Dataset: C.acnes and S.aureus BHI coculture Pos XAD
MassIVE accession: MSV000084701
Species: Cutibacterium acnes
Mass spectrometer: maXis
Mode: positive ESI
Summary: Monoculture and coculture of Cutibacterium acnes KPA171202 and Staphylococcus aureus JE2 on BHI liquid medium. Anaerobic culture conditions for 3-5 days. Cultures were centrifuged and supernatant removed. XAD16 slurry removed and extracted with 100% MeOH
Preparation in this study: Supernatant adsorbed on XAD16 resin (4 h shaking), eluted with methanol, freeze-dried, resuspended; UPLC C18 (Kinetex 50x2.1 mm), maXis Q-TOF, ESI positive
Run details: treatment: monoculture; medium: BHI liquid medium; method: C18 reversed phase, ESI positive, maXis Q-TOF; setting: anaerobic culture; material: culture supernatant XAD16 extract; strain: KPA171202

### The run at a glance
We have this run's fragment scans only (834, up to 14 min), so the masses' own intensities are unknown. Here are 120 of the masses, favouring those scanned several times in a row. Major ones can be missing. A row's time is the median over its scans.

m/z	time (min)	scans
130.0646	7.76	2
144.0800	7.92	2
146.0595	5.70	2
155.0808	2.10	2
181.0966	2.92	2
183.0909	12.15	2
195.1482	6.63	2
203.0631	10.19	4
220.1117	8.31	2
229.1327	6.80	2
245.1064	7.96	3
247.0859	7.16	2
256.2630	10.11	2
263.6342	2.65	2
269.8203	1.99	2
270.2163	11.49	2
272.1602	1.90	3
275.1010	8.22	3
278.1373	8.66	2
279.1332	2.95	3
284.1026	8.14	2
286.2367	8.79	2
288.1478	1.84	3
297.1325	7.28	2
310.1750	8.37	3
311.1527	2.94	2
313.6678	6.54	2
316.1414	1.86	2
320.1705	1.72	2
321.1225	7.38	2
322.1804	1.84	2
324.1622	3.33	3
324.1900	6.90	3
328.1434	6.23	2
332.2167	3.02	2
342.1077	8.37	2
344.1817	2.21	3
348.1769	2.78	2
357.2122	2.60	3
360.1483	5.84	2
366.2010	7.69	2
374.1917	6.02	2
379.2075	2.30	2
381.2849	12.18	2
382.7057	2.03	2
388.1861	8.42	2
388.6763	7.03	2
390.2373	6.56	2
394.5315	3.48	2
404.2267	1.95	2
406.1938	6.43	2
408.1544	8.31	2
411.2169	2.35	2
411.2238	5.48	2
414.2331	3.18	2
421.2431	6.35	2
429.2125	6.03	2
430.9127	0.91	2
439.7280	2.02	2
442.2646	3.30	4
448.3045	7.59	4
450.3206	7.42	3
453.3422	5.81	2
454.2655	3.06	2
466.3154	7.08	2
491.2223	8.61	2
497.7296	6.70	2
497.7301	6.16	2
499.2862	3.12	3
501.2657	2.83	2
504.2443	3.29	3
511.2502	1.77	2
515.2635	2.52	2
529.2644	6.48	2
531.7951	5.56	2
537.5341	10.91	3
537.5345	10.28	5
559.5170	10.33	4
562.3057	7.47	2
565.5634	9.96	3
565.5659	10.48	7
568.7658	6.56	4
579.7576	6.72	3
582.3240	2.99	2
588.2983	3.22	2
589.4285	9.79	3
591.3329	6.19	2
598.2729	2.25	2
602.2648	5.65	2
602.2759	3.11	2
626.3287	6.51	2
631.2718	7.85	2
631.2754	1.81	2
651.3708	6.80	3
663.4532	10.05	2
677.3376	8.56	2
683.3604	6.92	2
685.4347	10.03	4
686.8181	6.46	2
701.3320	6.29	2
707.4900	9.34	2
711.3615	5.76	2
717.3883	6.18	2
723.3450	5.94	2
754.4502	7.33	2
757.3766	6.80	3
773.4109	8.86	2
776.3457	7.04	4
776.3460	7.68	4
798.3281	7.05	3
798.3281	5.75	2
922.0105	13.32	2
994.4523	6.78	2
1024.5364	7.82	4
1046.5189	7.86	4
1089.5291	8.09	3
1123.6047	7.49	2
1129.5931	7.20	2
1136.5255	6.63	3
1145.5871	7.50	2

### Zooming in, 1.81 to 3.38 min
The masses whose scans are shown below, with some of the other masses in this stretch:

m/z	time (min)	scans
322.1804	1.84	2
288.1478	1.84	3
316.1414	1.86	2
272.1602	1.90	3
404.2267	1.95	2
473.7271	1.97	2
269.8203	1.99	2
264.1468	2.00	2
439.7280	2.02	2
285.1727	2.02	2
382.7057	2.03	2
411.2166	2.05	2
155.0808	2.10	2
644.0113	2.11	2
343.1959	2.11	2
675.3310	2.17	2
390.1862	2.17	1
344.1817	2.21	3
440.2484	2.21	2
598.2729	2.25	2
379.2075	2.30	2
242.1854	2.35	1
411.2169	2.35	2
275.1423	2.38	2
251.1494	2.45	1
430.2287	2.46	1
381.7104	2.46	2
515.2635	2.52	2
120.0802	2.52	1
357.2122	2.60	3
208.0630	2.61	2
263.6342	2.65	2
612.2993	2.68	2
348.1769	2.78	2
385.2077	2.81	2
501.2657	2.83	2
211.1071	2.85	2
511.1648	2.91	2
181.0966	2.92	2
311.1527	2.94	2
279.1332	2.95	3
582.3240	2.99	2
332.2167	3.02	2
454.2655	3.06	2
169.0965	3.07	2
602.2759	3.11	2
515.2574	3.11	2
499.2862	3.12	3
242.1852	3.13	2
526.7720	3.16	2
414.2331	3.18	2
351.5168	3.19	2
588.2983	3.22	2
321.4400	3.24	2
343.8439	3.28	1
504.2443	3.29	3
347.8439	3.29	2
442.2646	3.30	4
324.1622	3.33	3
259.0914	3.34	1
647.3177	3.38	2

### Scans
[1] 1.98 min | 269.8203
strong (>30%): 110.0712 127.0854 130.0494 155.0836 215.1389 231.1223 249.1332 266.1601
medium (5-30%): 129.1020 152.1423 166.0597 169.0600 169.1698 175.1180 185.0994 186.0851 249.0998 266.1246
Unknown.

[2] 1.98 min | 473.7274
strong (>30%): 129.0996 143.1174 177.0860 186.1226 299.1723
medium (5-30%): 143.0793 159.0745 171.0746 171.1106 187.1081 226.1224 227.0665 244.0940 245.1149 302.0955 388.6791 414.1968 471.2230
By mass alone: 143.1174 C7H15N2O+.

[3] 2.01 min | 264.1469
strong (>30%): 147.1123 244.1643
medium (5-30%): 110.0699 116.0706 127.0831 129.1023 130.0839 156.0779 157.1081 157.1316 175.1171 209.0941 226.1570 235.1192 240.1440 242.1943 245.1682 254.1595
By mass alone: 147.1123 C6H15N2O2+, 129.1023 C6H13N2O+, 116.0706 C5H10NO2+, 110.0699 C5H8N3+.

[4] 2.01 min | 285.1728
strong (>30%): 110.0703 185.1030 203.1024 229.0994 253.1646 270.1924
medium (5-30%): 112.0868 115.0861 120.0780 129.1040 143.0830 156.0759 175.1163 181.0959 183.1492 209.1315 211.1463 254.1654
By mass alone: 115.0861 C5H11N2O+, 110.0703 C5H8N3+.

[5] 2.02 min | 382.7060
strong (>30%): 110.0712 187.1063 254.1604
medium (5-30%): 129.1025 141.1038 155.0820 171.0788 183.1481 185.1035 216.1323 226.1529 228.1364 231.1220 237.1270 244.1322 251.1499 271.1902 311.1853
Unassigned.

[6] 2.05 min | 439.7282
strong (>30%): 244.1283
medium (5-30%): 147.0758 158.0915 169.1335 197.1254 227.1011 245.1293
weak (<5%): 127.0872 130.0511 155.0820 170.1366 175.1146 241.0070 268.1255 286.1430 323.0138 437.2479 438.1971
By mass alone: 158.0915 C6H12N3O2+, 147.0758 C5H11N2O3+.

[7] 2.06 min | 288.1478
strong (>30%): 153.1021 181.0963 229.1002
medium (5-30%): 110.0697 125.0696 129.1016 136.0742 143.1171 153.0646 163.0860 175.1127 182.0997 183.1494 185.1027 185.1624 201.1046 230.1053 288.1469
Ion C11H22N5O2S+, likely [M+H]+ of C11H21N5O2S; structure open.
Possible structures for C11H21N5O2S [M+H]+ (probability):
- CSCCC1NC(=O)C(CCCNC(=N)N)NC1=O (in silico) (0.20)
- something else (0.80)

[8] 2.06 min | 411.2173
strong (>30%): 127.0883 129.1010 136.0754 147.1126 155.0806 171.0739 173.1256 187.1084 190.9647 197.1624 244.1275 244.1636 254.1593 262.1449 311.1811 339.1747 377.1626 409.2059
By mass alone: 155.0806 C7H11N2O2+, 136.0754 C8H10NO+.

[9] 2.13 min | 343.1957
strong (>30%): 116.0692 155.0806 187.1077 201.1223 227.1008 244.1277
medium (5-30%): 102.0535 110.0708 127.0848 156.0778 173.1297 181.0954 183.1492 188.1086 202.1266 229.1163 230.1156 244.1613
Ion C15H27N4O5+, likely [M+H]+ of C15H26N4O5; structure open. Likely class: Polypeptides.
Possible structures for C15H26N4O5 [M+H]+ (probability):
- CC(NC(=O)C1CCCN1C(=O)CNC(=O)C(N)C(C)C)C(=O)O (in silico) (0.12)
- something else (0.88)

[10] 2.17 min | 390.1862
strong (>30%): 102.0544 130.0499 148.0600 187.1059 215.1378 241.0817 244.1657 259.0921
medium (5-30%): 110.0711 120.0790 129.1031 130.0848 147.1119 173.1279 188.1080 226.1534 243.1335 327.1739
Ion C16H28N3O8+, likely [M+H]+ of C16H27N3O8; structure open. Likely class: Polypeptides.
Possible structures for C16H27N3O8 [M+H]+ (probability):
- Leu-Glu-Glu, CC(C)CC(N)C(=O)NC(CCC(=O)O)C(=O)NC(CCC(=O)O)C(=O)O (0.14)
- Ile-Glu-Glu, CCC(C)C(N)C(=O)NC(CCC(=O)O)C(=O)NC(CCC(=O)O)C(=O)O (0.10)
- something else (0.76)

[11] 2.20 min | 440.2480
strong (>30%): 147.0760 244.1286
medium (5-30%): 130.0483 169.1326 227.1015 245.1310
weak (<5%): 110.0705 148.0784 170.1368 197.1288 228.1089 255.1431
Ion C20H34N5O6+, likely [M+H]+ of C20H33N5O6; structure open. Likely class: Polypeptides.
Possible structures for C20H33N5O6 [M+H]+ (probability):
- CC(C)C(NC(=O)C1CCCN1)C(=O)N1CCCC1C(=O)NC(CCC(N)=O)C(=O)O (in silico) (0.24)
- something else (0.76)

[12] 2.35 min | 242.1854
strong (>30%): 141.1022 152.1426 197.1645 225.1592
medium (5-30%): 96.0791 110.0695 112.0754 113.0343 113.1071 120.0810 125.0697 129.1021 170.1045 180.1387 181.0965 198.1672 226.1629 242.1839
Ion C12H24N3O2+, likely [M+H]+ of C12H23N3O2; structure open.
Possible structures for C12H23N3O2 [M+H]+ (probability):
- 3-(4-aminobutyl)-6-(2-methylpropyl)piperazine-2,5-dione, CC(C)CC1NC(=O)C(CCCCN)NC1=O (0.25)
- 3-(4-aminobutyl)-6-[(2S)-butan-2-yl]piperazine-2,5-dione, CCC(C)C1NC(=O)C(CCCCN)NC1=O (in silico) (0.06)
- something else (0.69)

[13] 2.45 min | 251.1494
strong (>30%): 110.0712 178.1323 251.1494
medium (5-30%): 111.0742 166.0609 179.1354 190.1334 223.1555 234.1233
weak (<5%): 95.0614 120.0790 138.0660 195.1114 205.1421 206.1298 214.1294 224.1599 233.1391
Ion formula C12H19N4O2+; adduct and structure open. Likely class: Carboxylic acids and derivatives.
Possible structures for C12H18N4O2 [M+H]+ (probability):
- Cyclo(histidyl-leucyl), CC(C)CC1NC(=O)C(Cc2cnc[nH]2)NC1=O (0.10)
- something else (0.90)

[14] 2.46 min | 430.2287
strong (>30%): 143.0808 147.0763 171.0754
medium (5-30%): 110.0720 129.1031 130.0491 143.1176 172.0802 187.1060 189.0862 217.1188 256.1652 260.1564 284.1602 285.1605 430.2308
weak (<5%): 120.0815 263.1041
Ion C18H32N5O7+, likely [M+H]+ of C18H31N5O7; structure open.

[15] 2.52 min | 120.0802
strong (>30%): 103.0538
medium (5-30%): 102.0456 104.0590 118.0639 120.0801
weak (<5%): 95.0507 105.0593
Ion formula C8H10N+; adduct and structure open. Possibly formed in the source.

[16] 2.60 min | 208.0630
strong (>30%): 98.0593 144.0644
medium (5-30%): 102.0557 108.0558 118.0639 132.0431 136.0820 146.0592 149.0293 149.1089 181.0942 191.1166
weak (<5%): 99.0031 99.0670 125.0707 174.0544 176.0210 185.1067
Ion C7H14NO4S+, likely [M+H]+ of C7H13NO4S; structure open. Likely class: Carboxylic acids and derivatives.
Possible structures for C7H13NO4S [M+H]+ (probability):
- N-Acetylmethionine sulfoxide, CC(=O)NC(CCS(C)=O)C(=O)O (0.40)
- something else (0.60)

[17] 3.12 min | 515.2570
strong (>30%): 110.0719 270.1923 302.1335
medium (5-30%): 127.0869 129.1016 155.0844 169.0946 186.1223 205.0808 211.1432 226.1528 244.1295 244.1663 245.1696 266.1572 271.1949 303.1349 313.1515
By mass alone: 155.0844 C12H11+, 129.1016 C6H13N2O+.

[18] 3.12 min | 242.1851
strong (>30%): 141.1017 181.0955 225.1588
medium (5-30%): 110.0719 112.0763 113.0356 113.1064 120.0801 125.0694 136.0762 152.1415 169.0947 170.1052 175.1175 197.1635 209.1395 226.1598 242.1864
Precursor loses NH3 to 225.1588, CH3NO to 197.1635. By mass alone: 141.1017 C7H13N2O+, 113.1064 C6H13N2+. Candidate ion formulas, none certain: C12H24N3O2+, score 0.83. If right, neutral C12H23N3O2, [M+H]+.

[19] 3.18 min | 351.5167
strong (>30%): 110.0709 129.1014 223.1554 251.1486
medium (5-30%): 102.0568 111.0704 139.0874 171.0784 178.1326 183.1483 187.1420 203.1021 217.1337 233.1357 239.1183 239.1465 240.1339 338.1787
By mass alone: 129.1014 C6H13N2O+.

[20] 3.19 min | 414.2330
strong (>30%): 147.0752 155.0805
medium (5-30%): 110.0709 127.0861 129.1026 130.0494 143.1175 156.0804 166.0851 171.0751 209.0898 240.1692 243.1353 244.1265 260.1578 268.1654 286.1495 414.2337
Tentatively CC(C)CC(NC(=O)CNC(=O)C1CCCN1)C(=O)NC(CCC(N)=O)C(=O)O or a related isomer (C18H31N5O6, [M+H]+). Likely class: Polypeptides.
Possible structures for C18H31N5O6 [M+H]+ (probability):
- CC(C)CC(NC(=O)CNC(=O)C1CCCN1)C(=O)NC(CCC(N)=O)C(=O)O (0.19)
- CCC(C)C(NC(=O)CNC(=O)C1CCCN1)C(=O)NC(CCC(N)=O)C(=O)O (in silico) (0.05)
- something else (0.76)

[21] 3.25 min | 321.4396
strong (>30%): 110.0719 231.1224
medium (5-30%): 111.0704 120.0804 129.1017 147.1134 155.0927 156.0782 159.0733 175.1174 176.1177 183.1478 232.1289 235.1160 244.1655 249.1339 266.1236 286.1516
By mass alone: 120.0804 C8H10N+.

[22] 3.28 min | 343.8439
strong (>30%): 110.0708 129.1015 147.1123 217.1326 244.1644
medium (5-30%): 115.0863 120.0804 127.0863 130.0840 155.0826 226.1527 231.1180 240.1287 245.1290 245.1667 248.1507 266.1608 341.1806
By mass alone: 129.1015 C6H13N2O+, 127.0863 C6H11N2O+, 120.0804 C8H10N+, 115.0863 C5H11N2O+, 110.0708 C5H8N3+.

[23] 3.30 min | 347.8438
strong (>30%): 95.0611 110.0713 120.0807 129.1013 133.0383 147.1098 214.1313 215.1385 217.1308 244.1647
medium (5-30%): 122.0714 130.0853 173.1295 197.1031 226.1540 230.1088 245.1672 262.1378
By mass alone: 120.0807 C8H10N+.

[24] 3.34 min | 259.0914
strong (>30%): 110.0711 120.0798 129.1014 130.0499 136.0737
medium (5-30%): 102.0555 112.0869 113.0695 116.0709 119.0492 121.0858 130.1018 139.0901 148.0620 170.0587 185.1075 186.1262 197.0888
Precursor loses C5H7NO3 to 130.0499. Ion formula C10H15N2O6+; adduct and structure open. A better scan would help confirm this.

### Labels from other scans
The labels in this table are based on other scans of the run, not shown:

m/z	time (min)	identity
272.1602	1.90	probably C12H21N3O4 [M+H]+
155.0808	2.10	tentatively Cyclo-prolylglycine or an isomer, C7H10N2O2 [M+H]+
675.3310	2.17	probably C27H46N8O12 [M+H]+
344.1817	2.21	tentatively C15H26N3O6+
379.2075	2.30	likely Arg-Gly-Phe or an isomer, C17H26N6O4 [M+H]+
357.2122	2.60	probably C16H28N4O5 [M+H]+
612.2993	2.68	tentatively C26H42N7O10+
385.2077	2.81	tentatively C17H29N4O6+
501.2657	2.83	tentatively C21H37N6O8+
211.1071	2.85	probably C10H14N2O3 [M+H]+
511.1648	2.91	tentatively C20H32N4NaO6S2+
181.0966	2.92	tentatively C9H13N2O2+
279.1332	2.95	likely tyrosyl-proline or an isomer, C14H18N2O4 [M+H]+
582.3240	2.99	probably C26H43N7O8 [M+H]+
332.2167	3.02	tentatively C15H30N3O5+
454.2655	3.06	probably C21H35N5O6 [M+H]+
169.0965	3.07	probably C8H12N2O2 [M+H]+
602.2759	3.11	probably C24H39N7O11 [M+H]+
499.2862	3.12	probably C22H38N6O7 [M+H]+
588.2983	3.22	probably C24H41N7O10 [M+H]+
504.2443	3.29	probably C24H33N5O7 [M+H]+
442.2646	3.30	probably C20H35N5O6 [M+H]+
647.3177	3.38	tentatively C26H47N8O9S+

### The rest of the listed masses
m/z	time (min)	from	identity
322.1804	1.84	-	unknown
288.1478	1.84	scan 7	probably C11H21N5O2S [M+H]+
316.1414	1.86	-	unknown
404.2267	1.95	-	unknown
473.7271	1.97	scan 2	unknown
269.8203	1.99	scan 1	unknown
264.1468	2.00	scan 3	unknown
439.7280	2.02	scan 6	unknown
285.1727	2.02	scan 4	unknown
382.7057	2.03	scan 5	unknown
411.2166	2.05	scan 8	unknown
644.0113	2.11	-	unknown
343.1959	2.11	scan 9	probably C15H26N4O5 [M+H]+
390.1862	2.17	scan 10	probably C16H27N3O8 [M+H]+
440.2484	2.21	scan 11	probably C20H33N5O6 [M+H]+
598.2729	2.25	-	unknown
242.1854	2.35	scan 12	probably C12H23N3O2 [M+H]+
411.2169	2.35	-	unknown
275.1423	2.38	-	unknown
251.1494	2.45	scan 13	C12H19N4O2+
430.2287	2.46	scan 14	probably C18H31N5O7 [M+H]+
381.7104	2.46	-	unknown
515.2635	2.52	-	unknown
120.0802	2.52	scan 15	C8H10N+
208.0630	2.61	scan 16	probably C7H13NO4S [M+H]+
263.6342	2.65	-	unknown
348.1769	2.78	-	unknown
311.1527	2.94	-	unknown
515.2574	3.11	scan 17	unknown
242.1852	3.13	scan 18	unknown
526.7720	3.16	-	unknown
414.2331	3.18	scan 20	tentatively CC(C)CC(NC(=O)CNC(=O)C1CCCN1)C(=O)NC(CCC(N)=O)C(=O)O or an isomer, C18H31N5O6 [M+H]+
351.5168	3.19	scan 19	unknown
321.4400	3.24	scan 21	unknown
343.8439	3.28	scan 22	unknown
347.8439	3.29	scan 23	unknown
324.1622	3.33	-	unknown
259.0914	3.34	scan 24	probably C10H15N2O6+